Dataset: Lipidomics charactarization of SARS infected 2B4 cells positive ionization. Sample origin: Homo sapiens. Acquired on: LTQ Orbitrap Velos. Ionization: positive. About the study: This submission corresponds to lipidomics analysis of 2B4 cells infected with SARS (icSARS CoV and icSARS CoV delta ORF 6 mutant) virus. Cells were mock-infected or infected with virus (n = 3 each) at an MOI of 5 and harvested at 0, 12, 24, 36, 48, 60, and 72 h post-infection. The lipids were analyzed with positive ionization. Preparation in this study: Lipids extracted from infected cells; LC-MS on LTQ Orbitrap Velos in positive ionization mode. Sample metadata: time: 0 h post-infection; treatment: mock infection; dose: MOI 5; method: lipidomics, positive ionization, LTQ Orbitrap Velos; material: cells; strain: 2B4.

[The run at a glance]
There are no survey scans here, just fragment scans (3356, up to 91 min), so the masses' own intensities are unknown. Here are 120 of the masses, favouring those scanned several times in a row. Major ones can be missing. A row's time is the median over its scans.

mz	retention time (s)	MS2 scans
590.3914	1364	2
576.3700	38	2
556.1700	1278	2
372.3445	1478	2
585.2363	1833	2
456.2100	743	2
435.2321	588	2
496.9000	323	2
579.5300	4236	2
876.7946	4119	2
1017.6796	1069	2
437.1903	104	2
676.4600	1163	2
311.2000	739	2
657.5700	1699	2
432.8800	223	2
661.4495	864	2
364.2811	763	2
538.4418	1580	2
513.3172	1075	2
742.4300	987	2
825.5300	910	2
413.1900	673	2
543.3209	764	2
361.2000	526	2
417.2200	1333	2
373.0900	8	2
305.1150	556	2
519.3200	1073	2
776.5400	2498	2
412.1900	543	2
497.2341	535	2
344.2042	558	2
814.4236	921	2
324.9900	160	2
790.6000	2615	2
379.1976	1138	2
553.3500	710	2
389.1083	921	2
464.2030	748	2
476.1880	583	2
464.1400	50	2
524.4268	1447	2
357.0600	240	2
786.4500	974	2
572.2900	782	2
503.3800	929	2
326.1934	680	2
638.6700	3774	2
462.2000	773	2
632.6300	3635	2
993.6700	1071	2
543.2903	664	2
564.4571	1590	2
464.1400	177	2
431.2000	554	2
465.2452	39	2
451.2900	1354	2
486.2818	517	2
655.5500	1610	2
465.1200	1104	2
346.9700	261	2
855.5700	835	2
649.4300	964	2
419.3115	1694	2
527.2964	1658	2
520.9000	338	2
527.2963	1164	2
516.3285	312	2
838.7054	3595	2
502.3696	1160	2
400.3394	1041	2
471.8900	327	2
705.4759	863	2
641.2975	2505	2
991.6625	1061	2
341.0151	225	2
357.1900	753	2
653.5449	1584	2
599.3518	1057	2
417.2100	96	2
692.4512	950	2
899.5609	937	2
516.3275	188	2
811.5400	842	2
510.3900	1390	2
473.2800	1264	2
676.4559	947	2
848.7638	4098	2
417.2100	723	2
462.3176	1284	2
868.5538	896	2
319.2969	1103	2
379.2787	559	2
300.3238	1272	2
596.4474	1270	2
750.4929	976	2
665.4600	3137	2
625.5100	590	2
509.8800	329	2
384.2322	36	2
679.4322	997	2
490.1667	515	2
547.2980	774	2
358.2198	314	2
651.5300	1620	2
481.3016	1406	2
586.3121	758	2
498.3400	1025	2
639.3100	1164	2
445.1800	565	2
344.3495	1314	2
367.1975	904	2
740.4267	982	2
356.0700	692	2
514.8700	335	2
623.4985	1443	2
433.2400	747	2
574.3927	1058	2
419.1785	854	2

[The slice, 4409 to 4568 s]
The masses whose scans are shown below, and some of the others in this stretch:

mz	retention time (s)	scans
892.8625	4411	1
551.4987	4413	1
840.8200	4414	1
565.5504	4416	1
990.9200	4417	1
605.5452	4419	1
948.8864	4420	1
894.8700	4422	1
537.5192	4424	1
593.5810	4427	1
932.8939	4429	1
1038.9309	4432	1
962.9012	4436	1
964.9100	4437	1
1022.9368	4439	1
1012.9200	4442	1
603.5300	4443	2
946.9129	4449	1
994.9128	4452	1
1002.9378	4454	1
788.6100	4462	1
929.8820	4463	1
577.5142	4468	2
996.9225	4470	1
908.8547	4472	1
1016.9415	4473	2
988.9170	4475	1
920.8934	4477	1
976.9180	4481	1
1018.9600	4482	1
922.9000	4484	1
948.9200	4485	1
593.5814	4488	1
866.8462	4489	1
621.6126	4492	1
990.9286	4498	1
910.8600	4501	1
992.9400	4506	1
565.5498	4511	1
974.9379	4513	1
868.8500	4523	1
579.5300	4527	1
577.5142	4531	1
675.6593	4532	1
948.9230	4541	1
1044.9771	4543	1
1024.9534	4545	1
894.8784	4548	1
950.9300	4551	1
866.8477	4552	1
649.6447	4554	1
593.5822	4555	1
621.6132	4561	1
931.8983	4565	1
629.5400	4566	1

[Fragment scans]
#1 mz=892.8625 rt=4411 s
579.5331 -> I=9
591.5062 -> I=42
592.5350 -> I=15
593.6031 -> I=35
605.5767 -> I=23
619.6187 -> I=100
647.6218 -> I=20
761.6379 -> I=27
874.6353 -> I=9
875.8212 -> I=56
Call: Ion formula probably C57H114NO5+.

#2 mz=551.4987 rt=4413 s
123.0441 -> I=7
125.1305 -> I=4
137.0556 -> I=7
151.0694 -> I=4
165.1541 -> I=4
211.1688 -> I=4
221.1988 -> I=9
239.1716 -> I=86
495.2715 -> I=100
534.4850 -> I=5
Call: The ion is C35H67O4+. This scan alone may not settle the call.

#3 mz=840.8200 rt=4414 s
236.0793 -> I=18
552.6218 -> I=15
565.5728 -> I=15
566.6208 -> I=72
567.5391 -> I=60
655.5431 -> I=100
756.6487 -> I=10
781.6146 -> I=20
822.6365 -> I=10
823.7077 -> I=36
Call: Ion formula probably C53H108NO5+. The selected precursor is its M+2 isotope peak.

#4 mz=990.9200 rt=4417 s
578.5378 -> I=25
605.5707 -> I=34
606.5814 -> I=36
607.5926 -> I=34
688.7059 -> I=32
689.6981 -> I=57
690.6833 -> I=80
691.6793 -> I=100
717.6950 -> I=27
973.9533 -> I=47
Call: Ion formula probably C63H122NO6+. The selected precursor is its M+2 isotope peak. Confidence 0.77.

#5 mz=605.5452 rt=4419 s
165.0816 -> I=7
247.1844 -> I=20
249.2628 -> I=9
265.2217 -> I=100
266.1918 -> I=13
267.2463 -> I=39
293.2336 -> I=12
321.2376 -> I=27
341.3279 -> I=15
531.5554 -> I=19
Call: The ion is C39H73O4+. This scan alone may not settle the call.

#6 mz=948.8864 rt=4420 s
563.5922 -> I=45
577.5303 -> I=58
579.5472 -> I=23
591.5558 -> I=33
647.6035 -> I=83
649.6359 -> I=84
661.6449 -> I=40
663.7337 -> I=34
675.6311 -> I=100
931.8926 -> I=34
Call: Ion formula probably C60H118NO6+.

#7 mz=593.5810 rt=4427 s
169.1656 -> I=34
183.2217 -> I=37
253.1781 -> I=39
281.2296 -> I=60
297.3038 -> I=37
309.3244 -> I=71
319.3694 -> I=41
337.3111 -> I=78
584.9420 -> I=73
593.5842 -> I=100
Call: Ion formula probably C39H77O3+. This scan alone may not settle the call. Much of the strong signal is not assigned to this ion.

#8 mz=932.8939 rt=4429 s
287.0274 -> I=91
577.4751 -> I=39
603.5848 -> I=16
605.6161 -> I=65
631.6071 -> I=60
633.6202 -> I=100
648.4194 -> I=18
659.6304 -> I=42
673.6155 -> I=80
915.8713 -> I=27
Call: Ion formula probably C60H118NO5+.

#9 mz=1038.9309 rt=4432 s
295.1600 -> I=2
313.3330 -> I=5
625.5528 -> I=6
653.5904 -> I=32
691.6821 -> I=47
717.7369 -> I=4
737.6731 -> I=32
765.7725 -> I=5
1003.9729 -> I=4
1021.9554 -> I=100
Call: The ion is C67H124NO6+. This scan alone may not settle the call.

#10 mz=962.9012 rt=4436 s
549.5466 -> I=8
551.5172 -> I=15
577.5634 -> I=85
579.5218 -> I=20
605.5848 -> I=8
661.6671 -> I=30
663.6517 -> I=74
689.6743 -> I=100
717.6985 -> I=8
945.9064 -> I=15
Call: Ion formula probably C61H120NO6+. This scan alone may not settle the call.

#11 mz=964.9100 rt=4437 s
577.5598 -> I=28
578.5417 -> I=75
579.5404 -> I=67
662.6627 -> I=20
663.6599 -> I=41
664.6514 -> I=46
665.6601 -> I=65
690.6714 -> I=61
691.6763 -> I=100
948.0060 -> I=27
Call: Ion formula probably C61H120NO6+. The selected precursor is its M+2 isotope peak.

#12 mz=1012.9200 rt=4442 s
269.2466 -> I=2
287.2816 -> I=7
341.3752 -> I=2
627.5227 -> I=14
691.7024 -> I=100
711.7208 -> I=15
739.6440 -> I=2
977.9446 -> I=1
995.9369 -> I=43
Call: Ion formula probably C65H122NO6+. This scan alone may not settle the call.

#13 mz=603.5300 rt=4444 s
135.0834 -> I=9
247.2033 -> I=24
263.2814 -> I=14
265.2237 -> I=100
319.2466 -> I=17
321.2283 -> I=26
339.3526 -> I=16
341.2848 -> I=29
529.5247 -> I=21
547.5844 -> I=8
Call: Ion formula probably C39H71O4+. Much of the strong signal is not assigned to this ion.

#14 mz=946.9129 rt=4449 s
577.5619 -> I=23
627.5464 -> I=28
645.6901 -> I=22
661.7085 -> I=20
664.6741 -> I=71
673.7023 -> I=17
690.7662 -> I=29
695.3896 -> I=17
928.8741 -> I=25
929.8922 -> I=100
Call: Ion formula probably C61H120NO5+. This scan alone may not settle the call.

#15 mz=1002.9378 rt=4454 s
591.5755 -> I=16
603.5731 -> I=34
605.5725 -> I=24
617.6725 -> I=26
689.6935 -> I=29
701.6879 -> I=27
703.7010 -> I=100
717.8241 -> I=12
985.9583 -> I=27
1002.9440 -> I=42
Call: Ion formula probably C64H124NO6+. This scan alone may not settle the call.

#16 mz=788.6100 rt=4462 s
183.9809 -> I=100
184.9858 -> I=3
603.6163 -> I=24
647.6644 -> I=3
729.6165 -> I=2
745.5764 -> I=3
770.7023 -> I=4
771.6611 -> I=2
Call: Ion formula probably C44H87NO8P+.

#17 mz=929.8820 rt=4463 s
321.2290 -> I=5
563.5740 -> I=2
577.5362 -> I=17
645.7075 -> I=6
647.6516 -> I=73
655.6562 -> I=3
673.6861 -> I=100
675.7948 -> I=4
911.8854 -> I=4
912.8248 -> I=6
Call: Ion formula probably C61H117O5+. This scan alone may not settle the call.

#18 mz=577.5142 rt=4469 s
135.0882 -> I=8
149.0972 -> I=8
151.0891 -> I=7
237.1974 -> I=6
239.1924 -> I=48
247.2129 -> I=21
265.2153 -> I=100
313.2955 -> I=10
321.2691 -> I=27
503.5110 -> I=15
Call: Ion formula probably C37H69O4+.

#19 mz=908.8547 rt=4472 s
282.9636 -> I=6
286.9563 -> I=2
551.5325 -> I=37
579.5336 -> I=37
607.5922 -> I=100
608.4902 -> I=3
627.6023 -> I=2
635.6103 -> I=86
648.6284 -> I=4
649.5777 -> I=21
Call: The ion is C57H114NO6+. This scan alone may not settle the call.

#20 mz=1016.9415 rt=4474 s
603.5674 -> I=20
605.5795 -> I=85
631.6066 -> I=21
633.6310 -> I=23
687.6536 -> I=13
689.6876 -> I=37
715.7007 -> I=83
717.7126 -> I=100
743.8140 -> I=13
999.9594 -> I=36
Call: Ion formula probably C65H124NO6+. The selected precursor is its M+2 isotope peak.

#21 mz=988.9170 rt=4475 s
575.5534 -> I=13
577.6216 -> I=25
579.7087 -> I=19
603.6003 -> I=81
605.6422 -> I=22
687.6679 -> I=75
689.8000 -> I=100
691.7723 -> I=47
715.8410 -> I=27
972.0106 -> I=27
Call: Ion formula probably C63H122NO6+.

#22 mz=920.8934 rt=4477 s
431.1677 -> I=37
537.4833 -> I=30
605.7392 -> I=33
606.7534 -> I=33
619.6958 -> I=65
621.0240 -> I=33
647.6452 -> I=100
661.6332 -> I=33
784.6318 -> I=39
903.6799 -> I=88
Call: Ion formula probably C59H118NO5+. This scan alone may not settle the call.

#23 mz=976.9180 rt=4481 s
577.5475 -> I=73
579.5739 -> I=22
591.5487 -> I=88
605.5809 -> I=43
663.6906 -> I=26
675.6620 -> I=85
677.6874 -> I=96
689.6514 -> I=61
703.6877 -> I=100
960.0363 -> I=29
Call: Ion formula probably C62H122NO6+.

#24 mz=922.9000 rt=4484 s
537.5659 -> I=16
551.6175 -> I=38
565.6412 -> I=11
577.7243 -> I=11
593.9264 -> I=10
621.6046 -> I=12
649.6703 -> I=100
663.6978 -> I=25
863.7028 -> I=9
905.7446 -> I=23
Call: Ion formula probably C59H118NO5+. The selected precursor is its M+2 isotope peak. Confidence 0.56.

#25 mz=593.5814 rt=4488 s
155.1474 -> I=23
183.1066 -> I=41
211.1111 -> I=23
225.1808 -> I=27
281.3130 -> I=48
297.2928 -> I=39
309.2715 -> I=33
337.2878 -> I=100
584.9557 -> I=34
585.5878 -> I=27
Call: Ion formula probably C39H77O3+. This scan alone may not settle the call. Much of the strong signal is not assigned to this ion.

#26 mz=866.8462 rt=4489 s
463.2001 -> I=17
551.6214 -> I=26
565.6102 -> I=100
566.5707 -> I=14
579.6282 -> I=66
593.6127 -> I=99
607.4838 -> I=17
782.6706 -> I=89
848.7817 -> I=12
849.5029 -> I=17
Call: Ion formula probably C55H112NO5+. This scan alone may not settle the call.

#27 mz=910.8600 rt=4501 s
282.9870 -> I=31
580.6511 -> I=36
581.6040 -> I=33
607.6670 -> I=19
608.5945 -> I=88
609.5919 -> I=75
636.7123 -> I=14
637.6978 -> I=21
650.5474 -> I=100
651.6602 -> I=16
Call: Ion formula probably C57H114NO6+. The selected precursor is its M+2 isotope peak.

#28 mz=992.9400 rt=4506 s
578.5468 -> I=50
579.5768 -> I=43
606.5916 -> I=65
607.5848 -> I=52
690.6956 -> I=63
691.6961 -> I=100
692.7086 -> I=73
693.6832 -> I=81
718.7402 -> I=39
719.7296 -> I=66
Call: The ion is C63H124NO6+. The selected precursor is its M+2 isotope peak.

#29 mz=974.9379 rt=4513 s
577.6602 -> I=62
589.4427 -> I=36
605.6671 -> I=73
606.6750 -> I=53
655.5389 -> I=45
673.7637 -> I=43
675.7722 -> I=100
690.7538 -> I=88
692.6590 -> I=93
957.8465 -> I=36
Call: Ion formula probably C63H124NO5+. This scan alone may not settle the call.

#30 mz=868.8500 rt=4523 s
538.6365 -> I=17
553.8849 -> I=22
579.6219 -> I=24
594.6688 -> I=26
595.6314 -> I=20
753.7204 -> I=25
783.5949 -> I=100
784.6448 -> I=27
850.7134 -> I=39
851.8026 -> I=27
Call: Ion formula probably C55H112NO5+. The selected precursor is its M+2 isotope peak.

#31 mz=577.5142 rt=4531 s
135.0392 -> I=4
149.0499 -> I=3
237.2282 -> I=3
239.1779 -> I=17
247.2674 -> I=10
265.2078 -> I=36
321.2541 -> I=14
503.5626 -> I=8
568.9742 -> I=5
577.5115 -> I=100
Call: The ion is C37H69O4+. This scan alone may not settle the call.

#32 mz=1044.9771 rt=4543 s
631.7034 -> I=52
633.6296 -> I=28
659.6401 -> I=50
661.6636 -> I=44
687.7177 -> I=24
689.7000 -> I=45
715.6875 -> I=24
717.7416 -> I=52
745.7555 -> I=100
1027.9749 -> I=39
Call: Ion formula probably C67H130NO6+. This scan alone may not settle the call.

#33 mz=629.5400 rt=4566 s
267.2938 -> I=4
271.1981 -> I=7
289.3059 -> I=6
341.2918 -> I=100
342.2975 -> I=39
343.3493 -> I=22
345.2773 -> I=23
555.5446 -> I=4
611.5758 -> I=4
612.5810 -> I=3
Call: Formula candidates: C36H73N2O6+, score 0.17. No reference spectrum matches.

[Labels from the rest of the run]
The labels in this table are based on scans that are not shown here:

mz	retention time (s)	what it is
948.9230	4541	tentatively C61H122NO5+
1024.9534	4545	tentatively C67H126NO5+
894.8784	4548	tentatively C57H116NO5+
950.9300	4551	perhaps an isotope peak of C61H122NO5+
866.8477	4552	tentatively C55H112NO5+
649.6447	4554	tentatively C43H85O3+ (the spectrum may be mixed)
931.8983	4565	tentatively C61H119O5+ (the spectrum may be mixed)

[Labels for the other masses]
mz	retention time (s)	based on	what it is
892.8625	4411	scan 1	tentatively C57H114NO5+
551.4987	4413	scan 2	probably C35H67O4+
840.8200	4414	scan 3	perhaps an isotope peak of C53H108NO5+
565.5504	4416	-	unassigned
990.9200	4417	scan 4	perhaps an isotope peak of C63H122NO6+
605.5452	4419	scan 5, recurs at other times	probably C39H73O4+ (perhaps background, or a peak's tail)
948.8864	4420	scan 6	tentatively C60H118NO6+
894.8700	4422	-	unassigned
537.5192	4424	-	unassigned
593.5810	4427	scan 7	tentatively C39H77O3+ (the spectrum may be mixed)
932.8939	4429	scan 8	tentatively C60H118NO5+
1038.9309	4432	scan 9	probably C67H124NO6+
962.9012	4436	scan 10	tentatively C61H120NO6+
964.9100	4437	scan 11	perhaps an isotope peak of C61H120NO6+
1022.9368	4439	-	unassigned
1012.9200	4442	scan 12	tentatively C65H122NO6+
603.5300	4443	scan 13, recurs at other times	tentatively C39H71O4+ (the spectrum may be mixed) (perhaps background, or a peak's tail)
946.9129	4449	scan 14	tentatively C61H120NO5+
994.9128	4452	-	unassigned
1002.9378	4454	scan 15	tentatively C64H124NO6+
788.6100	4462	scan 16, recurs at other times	tentatively C44H87NO8P+ (perhaps background, or a peak's tail)
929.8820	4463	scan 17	tentatively C61H117O5+
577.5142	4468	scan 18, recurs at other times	tentatively C37H69O4+ (perhaps background, or a peak's tail)
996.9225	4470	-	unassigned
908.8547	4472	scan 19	probably C57H114NO6+
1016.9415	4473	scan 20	perhaps an isotope peak of C65H124NO6+
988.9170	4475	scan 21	tentatively C63H122NO6+
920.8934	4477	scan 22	tentatively C59H118NO5+
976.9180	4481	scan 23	tentatively C62H122NO6+
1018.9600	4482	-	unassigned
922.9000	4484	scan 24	perhaps an isotope peak of C59H118NO5+
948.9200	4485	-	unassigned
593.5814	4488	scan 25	tentatively C39H77O3+ (the spectrum may be mixed)
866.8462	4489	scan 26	tentatively C55H112NO5+
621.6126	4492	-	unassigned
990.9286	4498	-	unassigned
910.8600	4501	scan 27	perhaps an isotope peak of C57H114NO6+
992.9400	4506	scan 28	perhaps an isotope peak of C63H124NO6+
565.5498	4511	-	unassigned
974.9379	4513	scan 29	tentatively C63H124NO5+
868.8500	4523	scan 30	perhaps an isotope peak of C55H112NO5+
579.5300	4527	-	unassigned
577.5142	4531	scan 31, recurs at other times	probably C37H69O4+ (perhaps background, or a peak's tail)
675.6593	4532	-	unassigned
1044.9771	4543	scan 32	tentatively C67H130NO6+
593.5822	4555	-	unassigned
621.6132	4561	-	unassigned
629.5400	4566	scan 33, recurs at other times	unassigned (perhaps background, or a peak's tail)